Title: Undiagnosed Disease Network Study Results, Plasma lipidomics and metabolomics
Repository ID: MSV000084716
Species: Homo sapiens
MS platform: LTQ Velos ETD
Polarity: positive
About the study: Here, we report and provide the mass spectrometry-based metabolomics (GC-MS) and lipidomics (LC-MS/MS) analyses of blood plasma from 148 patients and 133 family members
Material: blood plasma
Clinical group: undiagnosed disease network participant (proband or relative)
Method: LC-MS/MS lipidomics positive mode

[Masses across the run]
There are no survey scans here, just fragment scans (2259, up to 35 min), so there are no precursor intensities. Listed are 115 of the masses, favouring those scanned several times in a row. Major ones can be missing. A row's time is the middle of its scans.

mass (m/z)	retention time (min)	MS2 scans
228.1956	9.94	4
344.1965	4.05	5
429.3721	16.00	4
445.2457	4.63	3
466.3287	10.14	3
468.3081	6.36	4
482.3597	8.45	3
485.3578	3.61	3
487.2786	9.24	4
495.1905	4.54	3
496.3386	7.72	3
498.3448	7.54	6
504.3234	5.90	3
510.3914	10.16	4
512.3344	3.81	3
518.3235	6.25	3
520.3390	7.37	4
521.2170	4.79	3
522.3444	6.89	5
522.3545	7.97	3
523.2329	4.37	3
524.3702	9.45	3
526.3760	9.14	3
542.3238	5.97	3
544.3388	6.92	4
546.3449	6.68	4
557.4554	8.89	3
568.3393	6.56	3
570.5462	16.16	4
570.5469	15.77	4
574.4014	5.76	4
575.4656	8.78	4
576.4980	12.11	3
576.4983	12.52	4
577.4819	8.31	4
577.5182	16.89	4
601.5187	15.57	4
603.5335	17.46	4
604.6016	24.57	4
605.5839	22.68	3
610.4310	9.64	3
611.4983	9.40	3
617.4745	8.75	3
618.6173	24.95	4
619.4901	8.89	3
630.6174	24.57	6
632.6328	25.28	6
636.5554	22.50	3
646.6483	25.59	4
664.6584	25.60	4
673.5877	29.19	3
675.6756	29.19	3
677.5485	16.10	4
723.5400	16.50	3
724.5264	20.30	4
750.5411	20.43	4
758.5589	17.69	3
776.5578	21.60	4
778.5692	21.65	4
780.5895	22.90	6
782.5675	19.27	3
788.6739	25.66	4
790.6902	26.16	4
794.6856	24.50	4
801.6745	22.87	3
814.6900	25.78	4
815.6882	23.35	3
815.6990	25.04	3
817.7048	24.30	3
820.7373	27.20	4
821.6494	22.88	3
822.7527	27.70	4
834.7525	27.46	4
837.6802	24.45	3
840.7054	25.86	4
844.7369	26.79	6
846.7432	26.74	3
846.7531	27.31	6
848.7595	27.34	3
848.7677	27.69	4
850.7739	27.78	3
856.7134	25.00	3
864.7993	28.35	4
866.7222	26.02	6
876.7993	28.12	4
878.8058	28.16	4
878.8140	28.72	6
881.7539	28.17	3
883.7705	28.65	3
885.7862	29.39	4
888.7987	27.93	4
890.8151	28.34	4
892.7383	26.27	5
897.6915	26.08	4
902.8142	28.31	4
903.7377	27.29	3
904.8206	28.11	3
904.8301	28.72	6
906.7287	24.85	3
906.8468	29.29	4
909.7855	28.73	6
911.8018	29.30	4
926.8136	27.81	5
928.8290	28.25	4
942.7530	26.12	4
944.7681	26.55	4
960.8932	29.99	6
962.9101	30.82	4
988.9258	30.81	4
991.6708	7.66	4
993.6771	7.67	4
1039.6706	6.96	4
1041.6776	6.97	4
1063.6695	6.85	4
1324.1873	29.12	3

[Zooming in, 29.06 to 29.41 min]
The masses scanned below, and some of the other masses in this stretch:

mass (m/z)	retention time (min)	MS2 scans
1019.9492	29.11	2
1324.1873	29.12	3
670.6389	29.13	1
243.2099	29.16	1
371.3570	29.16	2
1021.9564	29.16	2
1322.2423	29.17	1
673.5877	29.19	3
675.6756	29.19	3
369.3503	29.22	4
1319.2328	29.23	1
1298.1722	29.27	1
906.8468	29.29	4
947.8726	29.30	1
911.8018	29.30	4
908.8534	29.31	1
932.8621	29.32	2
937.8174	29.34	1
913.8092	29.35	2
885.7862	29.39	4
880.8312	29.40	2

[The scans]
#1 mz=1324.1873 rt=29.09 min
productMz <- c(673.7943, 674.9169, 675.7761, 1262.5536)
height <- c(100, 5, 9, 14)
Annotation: Ion formula probably C90H156NaO4+. This ion alone may not settle the call. Some main peaks are unassigned, so the spectrum may be mixed.

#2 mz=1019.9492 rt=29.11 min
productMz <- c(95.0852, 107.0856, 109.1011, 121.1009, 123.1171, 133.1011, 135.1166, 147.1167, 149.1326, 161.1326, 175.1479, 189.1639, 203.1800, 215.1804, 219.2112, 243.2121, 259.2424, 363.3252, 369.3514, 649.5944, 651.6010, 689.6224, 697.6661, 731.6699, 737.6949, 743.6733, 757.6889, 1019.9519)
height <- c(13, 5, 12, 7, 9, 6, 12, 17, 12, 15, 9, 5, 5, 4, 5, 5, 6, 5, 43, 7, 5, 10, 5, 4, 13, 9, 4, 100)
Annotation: Ion C72H123O2+, likely [M+H]+ of C72H122O2; structure open. This scan alone may not settle the call.
Peaks: 95.0852 C7H11+; 107.0856 C8H11+; 109.1011 C8H13+; 121.1009 C9H13+; 123.1171 C9H15+; 133.1011 C10H13+; 135.1166 C10H15+; 147.1167 C11H15+; 149.1326 C11H17+; 161.1326 C12H17+; 175.1479 C13H19+; 189.1639 C14H21+; 203.1800 C15H23+; 219.2112 C16H27+; 259.2424 C19H31+; 363.3252 C24H43O2+; 369.3514 C27H45+; 689.6224 C48H81O2+; 697.6661 C51H85+; 731.6699 C51H87O2+; 737.6949 C54H89+; 1019.9519 precursor
Ranked candidates for C72H122O2 [M+H]+: CC(C)CCCC(C)C1CCC2C3CC=C4CC(CCCCCCCCC=CCCCCCCCC(=O)OC5CCC6(C)C(=CCC7C6CCC6(C)C(C(C)CCCC(C)C)CCC76)C5)CCC4(C)C3CCC12C 0.25; none of these 0.75

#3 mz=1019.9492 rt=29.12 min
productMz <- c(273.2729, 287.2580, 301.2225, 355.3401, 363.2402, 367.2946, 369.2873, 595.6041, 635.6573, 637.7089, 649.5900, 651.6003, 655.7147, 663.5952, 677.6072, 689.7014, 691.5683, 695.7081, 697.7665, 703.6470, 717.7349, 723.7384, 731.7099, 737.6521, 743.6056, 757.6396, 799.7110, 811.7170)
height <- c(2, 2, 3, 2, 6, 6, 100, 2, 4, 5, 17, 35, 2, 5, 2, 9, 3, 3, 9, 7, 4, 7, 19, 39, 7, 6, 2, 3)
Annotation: Ion formula probably C72H123O2+. This scan alone may not settle the call. Some main peaks are unassigned, so the spectrum may be mixed.

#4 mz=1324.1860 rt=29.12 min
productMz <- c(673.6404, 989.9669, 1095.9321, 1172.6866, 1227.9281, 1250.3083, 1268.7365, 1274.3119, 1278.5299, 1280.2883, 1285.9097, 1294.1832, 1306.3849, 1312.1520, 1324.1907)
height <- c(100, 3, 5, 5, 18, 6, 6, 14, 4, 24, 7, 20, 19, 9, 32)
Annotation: Ion formula probably C90H156NaO4+. This ion alone may not settle the call. Some main peaks are unassigned, so the spectrum may be mixed.

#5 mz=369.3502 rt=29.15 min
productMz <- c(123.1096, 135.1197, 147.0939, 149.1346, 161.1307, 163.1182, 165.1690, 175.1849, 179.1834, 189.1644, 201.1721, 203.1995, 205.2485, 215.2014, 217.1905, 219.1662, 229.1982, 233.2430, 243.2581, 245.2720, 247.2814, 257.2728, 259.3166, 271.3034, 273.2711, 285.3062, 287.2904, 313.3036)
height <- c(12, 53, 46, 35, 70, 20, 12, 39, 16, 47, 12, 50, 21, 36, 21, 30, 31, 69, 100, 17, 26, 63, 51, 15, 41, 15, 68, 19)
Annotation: The ion is C27H45+. This scan alone may not settle the call. Some main peaks are unassigned, so the spectrum may be mixed.

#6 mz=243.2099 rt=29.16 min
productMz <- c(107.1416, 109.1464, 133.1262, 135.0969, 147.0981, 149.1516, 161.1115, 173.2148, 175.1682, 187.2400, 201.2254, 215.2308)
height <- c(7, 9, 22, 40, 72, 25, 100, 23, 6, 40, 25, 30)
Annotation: The ion is C18H27+. This scan alone may not settle the call. Some main peaks are unassigned, so the spectrum may be mixed.

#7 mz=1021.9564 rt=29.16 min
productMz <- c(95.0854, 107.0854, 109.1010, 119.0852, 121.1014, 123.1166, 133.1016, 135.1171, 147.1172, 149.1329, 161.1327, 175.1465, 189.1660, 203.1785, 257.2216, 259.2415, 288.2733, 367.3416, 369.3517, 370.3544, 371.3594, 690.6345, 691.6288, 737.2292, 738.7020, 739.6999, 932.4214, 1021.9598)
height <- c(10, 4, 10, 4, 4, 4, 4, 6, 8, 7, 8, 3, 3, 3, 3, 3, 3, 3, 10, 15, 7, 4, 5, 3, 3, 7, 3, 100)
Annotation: Ion formula probably C72H123O2+. What was isolated is the M+2 isotope of that ion.

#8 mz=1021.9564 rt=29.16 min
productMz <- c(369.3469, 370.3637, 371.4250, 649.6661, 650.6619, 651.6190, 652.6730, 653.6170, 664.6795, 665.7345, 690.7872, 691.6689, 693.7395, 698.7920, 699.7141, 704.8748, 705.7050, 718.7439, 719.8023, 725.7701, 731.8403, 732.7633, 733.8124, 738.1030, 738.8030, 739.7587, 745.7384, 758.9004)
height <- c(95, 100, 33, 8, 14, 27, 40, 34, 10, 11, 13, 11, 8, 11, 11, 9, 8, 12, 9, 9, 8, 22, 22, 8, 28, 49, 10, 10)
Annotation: Ion formula probably C72H123O2+. What was isolated is the M+2 isotope of that ion.

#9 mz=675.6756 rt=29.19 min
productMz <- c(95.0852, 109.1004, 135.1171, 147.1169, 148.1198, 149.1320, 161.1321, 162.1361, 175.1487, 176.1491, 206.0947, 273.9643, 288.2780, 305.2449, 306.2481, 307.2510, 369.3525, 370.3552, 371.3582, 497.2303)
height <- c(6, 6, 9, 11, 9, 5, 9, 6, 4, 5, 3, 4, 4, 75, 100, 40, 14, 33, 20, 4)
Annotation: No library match. No formula scored well. Small ions: 161.1321 C12H17+, 149.1320 C11H17+, 147.1169 C11H15+, 135.1171 C10H15+, 95.0852 C7H11+.

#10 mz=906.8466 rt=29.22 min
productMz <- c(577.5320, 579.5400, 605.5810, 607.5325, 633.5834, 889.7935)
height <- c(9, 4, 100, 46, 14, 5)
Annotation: The ion is C57H112NO6+. This scan alone may not settle the call.

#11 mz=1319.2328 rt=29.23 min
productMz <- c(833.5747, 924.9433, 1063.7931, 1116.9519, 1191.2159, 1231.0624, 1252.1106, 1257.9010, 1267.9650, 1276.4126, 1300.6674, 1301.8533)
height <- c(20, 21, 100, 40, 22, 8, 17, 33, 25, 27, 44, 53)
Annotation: The ion is C90H160NO4+. This ion alone may not settle the call.

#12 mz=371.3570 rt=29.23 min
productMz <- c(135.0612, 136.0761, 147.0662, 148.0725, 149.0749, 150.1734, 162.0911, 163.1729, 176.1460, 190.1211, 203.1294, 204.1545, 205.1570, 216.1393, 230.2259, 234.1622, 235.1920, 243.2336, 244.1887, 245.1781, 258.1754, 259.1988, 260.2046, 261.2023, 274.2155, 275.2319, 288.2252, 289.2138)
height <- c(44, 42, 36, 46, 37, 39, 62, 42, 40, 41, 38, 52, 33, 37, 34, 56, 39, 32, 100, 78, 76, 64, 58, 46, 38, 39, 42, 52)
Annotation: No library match. No formula scored well. Small ions: 147.0662 C7H7N4+, 136.0761 C8H10NO+.

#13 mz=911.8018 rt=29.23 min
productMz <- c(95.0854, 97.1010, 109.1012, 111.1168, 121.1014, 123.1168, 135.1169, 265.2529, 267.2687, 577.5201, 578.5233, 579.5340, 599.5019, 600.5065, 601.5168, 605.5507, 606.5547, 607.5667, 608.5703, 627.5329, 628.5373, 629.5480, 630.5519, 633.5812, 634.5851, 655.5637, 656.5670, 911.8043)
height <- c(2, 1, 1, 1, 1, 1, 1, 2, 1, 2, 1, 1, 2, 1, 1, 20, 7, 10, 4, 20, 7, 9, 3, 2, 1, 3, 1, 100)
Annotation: Ion C57H108NaO6+, likely [M+Na]+ of C57H108O6; structure open. Likely class: Glycerolipids.
Peaks: 95.0854 C7H11+; 97.1010 C7H13+; 109.1012 C8H13+; 123.1168 C9H15+; 265.2529 C18H33O+; 267.2687 C18H35O+; 577.5201 C37H69O4+; 599.5019 C37H68NaO4+; 605.5507 C39H73O4+; 607.5667 C39H75O4+; 627.5329 C39H72NaO4+; 655.5637 C41H76NaO4+; 911.8043 precursor

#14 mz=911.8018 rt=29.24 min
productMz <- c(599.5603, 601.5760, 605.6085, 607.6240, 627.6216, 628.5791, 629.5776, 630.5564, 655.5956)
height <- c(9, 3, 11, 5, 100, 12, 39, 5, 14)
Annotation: The ion is C57H108NaO6+. This scan alone may not settle the call.

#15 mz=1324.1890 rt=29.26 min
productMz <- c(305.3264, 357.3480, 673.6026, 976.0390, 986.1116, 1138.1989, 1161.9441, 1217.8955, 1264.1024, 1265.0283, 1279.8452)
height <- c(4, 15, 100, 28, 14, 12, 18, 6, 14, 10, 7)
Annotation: Ion formula probably C90H156NaO4+. This ion alone may not settle the call.

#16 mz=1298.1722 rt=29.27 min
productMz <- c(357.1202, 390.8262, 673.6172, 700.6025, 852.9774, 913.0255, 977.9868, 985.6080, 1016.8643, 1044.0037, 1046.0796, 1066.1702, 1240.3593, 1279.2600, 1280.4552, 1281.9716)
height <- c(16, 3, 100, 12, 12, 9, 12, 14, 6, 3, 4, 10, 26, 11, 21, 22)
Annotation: Ion formula probably C90H153O4+. This ion alone may not settle the call.

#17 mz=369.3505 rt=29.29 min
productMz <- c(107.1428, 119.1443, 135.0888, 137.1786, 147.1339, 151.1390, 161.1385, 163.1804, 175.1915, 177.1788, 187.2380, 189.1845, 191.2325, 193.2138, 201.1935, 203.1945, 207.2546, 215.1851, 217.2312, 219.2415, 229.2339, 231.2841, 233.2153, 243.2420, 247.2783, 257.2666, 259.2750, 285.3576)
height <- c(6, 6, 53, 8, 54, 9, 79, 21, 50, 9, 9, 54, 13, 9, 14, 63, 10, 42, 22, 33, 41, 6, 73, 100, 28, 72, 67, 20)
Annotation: The ion is C27H45+. This scan alone may not settle the call. Some main peaks are unassigned, so the spectrum may be mixed.

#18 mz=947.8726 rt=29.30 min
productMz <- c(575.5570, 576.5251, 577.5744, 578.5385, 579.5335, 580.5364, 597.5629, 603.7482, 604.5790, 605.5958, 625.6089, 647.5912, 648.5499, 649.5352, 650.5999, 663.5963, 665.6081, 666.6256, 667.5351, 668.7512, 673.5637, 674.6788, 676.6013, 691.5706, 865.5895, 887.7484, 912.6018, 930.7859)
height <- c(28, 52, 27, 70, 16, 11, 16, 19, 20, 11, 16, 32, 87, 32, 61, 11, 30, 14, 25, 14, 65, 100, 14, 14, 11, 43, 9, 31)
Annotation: Ion formula probably C59H115N2O6+. This scan alone may not settle the call.

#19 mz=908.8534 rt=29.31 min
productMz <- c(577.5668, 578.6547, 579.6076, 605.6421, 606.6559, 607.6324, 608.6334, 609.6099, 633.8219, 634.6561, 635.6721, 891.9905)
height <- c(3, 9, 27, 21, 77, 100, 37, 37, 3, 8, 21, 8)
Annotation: The ion is C57H112NO6+. Likely class: Glycerolipids. What was isolated is the M+2 isotope of that ion.

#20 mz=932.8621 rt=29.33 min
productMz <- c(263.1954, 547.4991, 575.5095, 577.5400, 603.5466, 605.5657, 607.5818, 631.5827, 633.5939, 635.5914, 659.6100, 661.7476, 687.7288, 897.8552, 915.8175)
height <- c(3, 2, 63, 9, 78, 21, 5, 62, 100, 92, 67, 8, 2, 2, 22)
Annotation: The ion is C59H114NO6+.

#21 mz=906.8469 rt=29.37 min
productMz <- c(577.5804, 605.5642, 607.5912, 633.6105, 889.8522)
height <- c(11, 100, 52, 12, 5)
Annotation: Appears at about the same time as scan 13, and together they fit one molecule, C57H108O6, as [M+Na]+ there and [M+NH4]+ here. So this ion is probably C57H112NO6+.

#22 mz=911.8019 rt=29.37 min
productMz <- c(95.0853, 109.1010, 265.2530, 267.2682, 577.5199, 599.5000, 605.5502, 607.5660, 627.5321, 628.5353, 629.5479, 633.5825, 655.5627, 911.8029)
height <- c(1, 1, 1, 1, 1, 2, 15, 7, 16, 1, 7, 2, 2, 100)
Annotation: Ion C57H108NaO6+, likely [M+Na]+ of C57H108O6; structure open. Likely class: Glycerolipids.
Peaks: 95.0853 C7H11+; 109.1010 C8H13+; 265.2530 C18H33O+; 267.2682 C18H35O+; 577.5199 C37H69O4+; 599.5000 C37H68NaO4+; 605.5502 C39H73O4+; 607.5660 C39H75O4+; 627.5321 C39H72NaO4+; 633.5825 C41H77O4+; 655.5627 C41H76NaO4+; 911.8029 precursor

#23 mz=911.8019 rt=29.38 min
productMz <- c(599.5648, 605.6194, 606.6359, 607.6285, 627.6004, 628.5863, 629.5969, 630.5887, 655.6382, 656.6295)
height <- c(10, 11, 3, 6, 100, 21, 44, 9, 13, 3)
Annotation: The ion is C57H108NaO6+. This scan alone may not settle the call.

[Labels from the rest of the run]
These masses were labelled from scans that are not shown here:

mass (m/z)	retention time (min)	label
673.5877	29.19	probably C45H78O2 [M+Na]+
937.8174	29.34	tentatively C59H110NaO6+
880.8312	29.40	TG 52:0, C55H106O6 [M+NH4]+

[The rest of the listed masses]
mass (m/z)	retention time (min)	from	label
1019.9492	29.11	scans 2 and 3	probably C72H122O2 [M+H]+
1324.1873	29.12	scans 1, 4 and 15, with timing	probably [2M+Na]+ of the molecule that gives 673.5877 (C45H78O2)
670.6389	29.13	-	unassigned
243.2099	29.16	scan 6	probably C18H27+ (the spectrum may be mixed)
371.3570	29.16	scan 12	unassigned
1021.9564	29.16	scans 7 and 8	perhaps an isotope peak of C72H123O2+
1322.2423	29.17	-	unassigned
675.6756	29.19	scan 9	unassigned
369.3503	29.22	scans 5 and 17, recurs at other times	probably C27H45+ (the spectrum may be mixed) (perhaps background, or a peak's tail)
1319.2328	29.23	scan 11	probably C90H160NO4+
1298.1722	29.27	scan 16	tentatively C90H153O4+
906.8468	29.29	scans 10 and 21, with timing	probably [M+NH4]+ of the molecule that gives 911.8018 (C57H108O6)
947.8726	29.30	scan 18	tentatively C59H115N2O6+
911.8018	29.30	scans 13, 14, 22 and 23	probably C57H108O6 [M+Na]+
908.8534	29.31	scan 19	perhaps an isotope peak of C57H112NO6+
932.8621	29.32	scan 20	probably C59H114NO6+
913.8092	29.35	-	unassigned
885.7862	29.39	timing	probably [M+Na]+ of the molecule that gives 880.8312 (TG 52:0)

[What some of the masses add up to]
- At 29.19 min, 2 masses probably come from one molecule, C45H78O2: 673.5877 [M+Na]+ and 1324.1873 [2M+Na]+.
- At 29.30 min, 2 masses probably come from one molecule, C57H108O6: 911.8018 [M+Na]+ and 906.8468 [M+NH4]+.
- At 29.40 min, 2 masses probably come from one molecule, TG 52:0 (C55H106O6): 880.8312 [M+NH4]+ and 885.7862 [M+Na]+.